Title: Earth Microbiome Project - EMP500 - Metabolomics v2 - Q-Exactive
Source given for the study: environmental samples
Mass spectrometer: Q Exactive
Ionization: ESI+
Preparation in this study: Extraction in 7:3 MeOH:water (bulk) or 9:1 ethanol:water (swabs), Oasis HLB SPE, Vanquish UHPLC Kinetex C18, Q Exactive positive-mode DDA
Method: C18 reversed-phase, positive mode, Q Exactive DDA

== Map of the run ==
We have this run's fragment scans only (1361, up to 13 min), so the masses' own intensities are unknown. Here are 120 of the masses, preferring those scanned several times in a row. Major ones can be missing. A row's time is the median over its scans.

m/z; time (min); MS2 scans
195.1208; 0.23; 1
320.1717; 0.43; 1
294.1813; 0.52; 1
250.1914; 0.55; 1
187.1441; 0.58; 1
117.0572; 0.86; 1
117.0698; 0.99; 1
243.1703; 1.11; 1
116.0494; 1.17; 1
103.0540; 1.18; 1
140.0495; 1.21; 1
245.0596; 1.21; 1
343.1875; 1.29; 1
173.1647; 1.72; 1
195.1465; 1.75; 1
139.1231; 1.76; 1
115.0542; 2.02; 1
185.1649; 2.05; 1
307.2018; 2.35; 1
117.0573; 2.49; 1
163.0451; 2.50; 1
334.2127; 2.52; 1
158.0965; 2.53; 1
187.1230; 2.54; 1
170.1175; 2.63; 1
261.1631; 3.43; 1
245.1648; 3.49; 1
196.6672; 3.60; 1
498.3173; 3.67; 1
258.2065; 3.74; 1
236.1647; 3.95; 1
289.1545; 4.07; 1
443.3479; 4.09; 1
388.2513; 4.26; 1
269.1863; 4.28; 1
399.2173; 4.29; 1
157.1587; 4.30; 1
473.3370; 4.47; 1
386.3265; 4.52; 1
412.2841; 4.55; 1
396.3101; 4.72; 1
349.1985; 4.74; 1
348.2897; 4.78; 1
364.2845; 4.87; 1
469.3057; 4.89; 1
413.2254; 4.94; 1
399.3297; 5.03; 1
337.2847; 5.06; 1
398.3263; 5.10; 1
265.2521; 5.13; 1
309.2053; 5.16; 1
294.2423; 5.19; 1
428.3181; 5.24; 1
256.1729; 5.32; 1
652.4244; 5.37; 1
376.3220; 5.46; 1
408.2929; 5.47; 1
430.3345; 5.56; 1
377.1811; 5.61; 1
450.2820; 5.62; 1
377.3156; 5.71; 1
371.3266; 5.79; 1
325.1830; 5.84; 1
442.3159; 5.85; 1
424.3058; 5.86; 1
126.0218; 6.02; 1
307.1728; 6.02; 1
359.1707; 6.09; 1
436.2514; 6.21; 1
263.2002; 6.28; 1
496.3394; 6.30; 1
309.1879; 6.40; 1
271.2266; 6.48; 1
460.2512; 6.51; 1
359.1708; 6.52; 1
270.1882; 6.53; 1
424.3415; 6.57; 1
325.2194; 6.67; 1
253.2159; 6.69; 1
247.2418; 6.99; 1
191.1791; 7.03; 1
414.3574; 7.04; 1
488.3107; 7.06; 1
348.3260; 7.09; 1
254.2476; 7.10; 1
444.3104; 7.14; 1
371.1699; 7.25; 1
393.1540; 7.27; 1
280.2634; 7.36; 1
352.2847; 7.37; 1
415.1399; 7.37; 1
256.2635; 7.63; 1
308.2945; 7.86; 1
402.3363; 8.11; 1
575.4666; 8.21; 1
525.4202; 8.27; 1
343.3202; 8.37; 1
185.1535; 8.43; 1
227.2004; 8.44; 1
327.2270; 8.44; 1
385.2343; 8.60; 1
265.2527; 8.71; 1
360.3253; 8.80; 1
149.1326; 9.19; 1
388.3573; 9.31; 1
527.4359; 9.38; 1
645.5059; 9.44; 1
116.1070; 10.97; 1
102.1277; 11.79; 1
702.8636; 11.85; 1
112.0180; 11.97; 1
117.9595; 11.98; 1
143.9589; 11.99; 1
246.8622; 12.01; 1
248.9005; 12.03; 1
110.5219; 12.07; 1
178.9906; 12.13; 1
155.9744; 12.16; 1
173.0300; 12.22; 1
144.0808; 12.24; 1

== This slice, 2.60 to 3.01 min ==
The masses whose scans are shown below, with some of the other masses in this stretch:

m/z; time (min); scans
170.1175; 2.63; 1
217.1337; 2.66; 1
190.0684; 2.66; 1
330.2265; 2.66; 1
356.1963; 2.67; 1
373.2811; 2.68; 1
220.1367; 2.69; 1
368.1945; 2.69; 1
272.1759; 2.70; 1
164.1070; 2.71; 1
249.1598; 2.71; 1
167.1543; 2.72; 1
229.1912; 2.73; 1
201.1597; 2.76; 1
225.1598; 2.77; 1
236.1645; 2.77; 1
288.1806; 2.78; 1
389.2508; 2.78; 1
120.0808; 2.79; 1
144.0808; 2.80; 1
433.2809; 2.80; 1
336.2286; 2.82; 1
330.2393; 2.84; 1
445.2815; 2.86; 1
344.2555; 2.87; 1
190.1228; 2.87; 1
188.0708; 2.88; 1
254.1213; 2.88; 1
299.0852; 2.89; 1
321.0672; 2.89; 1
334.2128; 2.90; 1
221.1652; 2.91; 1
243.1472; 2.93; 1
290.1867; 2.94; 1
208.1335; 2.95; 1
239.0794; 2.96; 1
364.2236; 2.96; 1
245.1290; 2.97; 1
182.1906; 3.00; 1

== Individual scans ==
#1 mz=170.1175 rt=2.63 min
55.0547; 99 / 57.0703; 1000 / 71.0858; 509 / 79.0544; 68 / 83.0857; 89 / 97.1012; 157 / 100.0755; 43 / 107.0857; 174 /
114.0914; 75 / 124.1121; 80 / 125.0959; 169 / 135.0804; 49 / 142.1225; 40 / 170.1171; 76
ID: Composition C9H16NO2+; not identified further.

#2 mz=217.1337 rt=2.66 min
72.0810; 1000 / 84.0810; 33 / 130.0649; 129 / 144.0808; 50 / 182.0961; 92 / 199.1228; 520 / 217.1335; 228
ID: Ion C13H17N2O+, likely [M+H]+ of C13H16N2O; structure open. Likely class: Indoles and derivatives.
Structure candidates for C13H16N2O [M+H]+, most likely first: 1-(1H-indol-3-yl)-2-methyl-2-(methylamino)propan-1-one, CNC(C)(C)C(=O)c1c[nH]c2ccccc12 (4%); 2-(ethylamino)-1-(1H-indol-3-yl)propan-1-one, CCNC(C)C(=O)c1c[nH]c2ccccc12 (4%); 1-(1H-indol-3-yl)-2-(propylamino)ethanone, CCCNCC(=O)c1c[nH]c2ccccc12 (4%); not listed (88%)

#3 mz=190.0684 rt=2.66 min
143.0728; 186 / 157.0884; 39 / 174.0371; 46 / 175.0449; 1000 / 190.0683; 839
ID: Composition C11H12NS+; not identified further.

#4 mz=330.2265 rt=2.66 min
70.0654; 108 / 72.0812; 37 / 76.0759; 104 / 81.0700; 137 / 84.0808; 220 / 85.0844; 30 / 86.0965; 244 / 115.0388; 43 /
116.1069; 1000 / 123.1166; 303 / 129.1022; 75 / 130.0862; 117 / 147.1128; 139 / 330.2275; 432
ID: Ion C17H32NO5+, likely [M+H]+ of C17H31NO5; structure open. Likely class: Fatty Acyls.
Structure candidates for C17H31NO5 [M+H]+, most likely first: COCCN1C(C)(C)CC(OC(=O)CCCC(=O)O)CC1(C)C (in silico) (9%); COCCN1C(C)(C)CC(OC(=O)CCC(=O)OC)CC1(C)C (in silico) (6%); not listed (85%)

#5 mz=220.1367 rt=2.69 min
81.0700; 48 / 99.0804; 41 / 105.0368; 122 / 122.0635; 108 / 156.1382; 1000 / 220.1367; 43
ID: Ion C10H22NO2S+, likely [M+H]+ of C10H21NO2S; structure open.

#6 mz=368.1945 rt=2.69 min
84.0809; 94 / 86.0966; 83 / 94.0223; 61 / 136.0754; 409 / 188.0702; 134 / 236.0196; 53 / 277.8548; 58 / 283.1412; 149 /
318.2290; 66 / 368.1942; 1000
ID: Ion formula probably C19H27N3NaO3+.

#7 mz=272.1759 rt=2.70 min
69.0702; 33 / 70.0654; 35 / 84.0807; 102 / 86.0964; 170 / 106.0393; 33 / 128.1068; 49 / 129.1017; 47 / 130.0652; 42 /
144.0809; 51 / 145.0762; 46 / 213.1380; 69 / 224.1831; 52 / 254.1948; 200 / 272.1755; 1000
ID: Ion formula probably C16H22N3O+. May be an in-source fragment.

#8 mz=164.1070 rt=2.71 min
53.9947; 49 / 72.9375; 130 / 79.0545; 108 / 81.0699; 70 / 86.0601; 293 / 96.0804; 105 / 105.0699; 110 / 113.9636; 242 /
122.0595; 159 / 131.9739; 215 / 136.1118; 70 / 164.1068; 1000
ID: Composition C10H14NO+; not identified further.

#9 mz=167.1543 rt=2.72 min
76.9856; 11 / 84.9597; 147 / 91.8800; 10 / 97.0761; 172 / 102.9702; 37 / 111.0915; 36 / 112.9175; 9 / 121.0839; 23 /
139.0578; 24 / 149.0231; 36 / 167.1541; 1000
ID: Precursor loses C4H8 to 111.0915. Ion formula probably C10H19N2+.

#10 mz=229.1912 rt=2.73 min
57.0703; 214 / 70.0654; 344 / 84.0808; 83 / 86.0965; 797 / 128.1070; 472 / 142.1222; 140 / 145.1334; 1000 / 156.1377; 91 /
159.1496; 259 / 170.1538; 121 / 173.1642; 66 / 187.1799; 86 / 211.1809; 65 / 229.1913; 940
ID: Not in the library, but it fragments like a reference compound (CCC(=O)NCCCCCNC(C)=O) offset by +28.0313 = +C2H4. 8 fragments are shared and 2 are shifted. Ion C12H25N2O2+, neutral C12H24N2O2. The link is tentative.

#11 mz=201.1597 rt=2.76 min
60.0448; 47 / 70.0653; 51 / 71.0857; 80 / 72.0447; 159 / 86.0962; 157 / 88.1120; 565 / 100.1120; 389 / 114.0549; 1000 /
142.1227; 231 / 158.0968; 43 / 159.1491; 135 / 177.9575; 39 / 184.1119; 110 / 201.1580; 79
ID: Ion C10H21N2O2+, likely [M+H]+ of C10H20N2O2; structure open. Likely class: Carboxylic acids and derivatives.
Structure candidates for C10H20N2O2 [M+H]+, most likely first: 3-acetamido-N-pentylpropanamide, CCCCCNC(=O)CCNC(C)=O (11%); 3-acetamido-N-(3-methylbutyl)propanamide, CC(=O)NCCC(=O)NCCC(C)C (8%); N,n'-diacetyl-1,6-diaminohexane, CC(=O)NCCCCCCNC(C)=O (3%); CCC(C)CNC(=O)CCNC(C)=O (in silico) (3%); not listed (75%)

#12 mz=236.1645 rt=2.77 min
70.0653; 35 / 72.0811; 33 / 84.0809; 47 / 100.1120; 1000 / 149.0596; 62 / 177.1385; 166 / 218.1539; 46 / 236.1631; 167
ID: Composition C14H22NO2+; not identified further.

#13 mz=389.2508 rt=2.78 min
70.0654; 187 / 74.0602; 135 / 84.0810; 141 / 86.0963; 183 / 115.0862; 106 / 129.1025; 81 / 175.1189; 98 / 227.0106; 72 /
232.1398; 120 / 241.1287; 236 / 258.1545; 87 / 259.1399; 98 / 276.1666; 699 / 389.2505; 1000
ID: Ion C16H33N6O5+, likely [M+H]+ of C16H32N6O5; structure open.

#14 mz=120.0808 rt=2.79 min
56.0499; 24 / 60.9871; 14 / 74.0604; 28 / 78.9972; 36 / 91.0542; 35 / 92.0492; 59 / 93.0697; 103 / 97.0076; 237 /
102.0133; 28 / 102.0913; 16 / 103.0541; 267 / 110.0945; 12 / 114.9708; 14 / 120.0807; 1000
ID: Composition C8H10N+; not identified further.

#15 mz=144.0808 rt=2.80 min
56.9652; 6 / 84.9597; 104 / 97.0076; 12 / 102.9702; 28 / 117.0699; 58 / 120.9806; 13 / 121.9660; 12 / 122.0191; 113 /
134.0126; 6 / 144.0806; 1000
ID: Precursor loses HCN to 117.0699. Ion formula probably C10H10N+. May be an in-source fragment.

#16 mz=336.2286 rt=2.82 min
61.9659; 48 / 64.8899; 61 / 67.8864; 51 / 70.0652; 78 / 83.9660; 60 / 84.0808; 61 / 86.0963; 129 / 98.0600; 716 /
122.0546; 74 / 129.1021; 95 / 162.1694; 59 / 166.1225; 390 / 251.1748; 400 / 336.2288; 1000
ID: Ion formula probably C18H30N3O3+.
Structure candidates for C18H29N3O3 [M+H]+, most likely first: 1-[3,5-bis(2-oxopyrrolidin-1-yl)hexyl]pyrrolidin-2-one, CC(CC(CCN1CCCC1=O)N1CCCC1=O)N1CCCC1=O (16%); not listed (84%)

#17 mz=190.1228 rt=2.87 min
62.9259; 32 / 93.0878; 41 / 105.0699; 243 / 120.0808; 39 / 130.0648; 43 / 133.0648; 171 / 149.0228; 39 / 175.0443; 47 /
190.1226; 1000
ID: Ion C12H16NO+, likely [M+H]+ of C12H15NO; structure open.
Structure candidates for C12H17NO2 [M+H-H2O]+, most likely first: 3-hydroxybutyroyl phenethylamine, CC(O)CC(=O)NCCc1ccccc1 (12%); not listed (88%)

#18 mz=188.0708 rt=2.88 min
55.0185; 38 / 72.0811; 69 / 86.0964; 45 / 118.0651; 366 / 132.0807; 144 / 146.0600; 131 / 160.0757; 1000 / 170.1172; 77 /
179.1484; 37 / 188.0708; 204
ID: Composition C11H10NO2+; not identified further.

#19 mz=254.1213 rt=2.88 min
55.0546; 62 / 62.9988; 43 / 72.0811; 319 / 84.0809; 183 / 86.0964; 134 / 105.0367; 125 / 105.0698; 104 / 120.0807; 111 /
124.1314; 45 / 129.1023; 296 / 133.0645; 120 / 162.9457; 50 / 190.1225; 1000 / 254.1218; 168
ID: Ion formula probably C8H17N5NaO3+. This ion alone may not settle the call.

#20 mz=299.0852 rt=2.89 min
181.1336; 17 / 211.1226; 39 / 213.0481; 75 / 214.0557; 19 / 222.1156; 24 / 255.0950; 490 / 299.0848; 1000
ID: Precursor loses CO2 to 255.0950. Ion formula probably C16H15N2O2S+.

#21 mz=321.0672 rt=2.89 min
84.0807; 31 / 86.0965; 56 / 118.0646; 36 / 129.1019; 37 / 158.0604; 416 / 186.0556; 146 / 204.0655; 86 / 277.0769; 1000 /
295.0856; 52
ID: Precursor loses CO2 to 277.0769. Ion formula probably C16H14N2NaO2S+. This ion alone may not settle the call.

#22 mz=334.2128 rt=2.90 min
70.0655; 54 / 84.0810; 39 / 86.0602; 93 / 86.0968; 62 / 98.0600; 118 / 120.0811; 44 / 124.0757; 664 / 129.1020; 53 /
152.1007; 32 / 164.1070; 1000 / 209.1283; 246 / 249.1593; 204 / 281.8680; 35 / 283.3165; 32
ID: Ion C18H28N3O3+, likely [M+H]+ of C18H27N3O3; structure open.
Structure candidates for C18H27N3O3 [M+H]+, most likely first: O=C1CCCN1C=CCC(CCN1CCCC1=O)N1CCCC1=O (in silico) (7%); O=C1CCCN1C1CC(N2CCCC2=O)CC(N2CCCC2=O)C1 (in silico) (3%); not listed (90%)

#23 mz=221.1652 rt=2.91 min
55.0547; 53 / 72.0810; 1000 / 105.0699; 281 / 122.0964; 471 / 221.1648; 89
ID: Tentatively 2-amino-3-methyl-N-(2-phenylethyl)butanamide, CC(C)C(N)C(=O)NCCc1ccccc1 (C13H20N2O, [M+H]+). A better scan would help confirm this.
Structure candidates for C13H20N2O [M+H]+, most likely first: 2-amino-3-methyl-N-(2-phenylethyl)butanamide, CC(C)C(N)C(=O)NCCc1ccccc1 (61%); not listed (39%)

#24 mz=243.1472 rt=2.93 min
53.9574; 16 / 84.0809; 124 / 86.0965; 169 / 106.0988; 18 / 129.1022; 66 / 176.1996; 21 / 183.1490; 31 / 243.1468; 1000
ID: Appears at about the same time as scan 23, and together they fit one molecule, C13H20N2O, as [M+H]+ there and [M+Na]+ here. So this ion is probably C13H20N2NaO+.

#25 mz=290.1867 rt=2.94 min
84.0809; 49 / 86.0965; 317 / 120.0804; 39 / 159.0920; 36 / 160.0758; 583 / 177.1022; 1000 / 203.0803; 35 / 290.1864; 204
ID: Ion C16H24N3O2+, likely [M+H]+ of C16H23N3O2; structure open.

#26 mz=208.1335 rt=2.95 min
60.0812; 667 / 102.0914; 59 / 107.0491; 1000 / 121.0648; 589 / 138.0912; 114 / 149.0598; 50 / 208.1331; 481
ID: Composition C12H18NO2+; not identified further.

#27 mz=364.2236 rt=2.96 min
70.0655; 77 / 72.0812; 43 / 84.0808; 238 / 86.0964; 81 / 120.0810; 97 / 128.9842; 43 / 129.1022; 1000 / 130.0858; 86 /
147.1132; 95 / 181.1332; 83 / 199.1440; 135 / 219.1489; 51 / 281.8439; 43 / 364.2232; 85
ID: Ion formula probably C19H30N3O4+.

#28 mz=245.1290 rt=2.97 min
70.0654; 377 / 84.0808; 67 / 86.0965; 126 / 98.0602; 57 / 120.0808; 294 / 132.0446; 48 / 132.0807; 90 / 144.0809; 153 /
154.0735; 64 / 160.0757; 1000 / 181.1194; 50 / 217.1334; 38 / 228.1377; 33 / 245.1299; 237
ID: Ion C14H17N2O2+, likely [M+H]+ of C14H16N2O2; structure open.

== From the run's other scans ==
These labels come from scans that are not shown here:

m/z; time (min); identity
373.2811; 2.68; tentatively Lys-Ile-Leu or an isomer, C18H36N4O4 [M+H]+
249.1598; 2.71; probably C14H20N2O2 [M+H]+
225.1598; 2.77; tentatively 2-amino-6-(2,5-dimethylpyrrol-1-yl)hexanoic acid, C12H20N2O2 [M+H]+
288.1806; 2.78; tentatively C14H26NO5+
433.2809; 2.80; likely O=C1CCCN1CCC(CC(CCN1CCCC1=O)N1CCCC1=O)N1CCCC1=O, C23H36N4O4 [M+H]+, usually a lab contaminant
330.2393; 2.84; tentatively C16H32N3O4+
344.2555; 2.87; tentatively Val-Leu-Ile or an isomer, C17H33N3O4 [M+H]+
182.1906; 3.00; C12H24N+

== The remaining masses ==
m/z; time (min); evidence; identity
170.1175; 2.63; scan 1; C9H16NO2+
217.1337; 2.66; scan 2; probably C13H16N2O [M+H]+
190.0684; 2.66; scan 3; C11H12NS+
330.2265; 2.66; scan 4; probably C17H31NO5 [M+H]+
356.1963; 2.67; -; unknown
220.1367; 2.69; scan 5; probably C10H21NO2S [M+H]+
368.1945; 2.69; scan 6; tentatively C19H27N3NaO3+
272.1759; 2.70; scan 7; tentatively C16H22N3O+
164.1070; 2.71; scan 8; C10H14NO+
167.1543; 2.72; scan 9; tentatively C10H19N2+
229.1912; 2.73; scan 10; C12H25N2O2+
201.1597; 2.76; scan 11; probably C10H20N2O2 [M+H]+
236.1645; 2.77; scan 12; C14H22NO2+
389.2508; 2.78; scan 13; probably C16H32N6O5 [M+H]+
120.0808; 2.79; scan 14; C8H10N+
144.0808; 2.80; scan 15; tentatively C10H10N+
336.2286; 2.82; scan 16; tentatively C18H30N3O3+
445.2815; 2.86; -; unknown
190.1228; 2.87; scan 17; probably C12H15NO [M+H]+
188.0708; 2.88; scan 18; C11H10NO2+
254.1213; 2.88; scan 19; tentatively C8H17N5NaO3+
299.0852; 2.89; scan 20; tentatively C16H15N2O2S+
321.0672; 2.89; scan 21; tentatively C16H14N2NaO2S+
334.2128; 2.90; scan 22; probably C18H27N3O3 [M+H]+
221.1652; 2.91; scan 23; tentatively 2-amino-3-methyl-N-(2-phenylethyl)butanamide, C13H20N2O [M+H]+
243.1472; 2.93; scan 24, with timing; probably [M+Na]+ of the molecule that gives 221.1652 (tentatively 2-amino-3-methyl-N-(2-phenylethyl)butanamide)
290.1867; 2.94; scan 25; probably C16H23N3O2 [M+H]+
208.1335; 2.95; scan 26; C12H18NO2+
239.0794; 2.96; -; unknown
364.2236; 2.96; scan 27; tentatively C19H30N3O4+
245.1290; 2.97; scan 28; probably C14H16N2O2 [M+H]+

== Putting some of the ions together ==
- At 2.91 min, 2 masses probably come from one molecule, tentatively 2-amino-3-methyl-N-(2-phenylethyl)butanamide (C13H20N2O): 221.1652 [M+H]+ and 243.1472 [M+Na]+.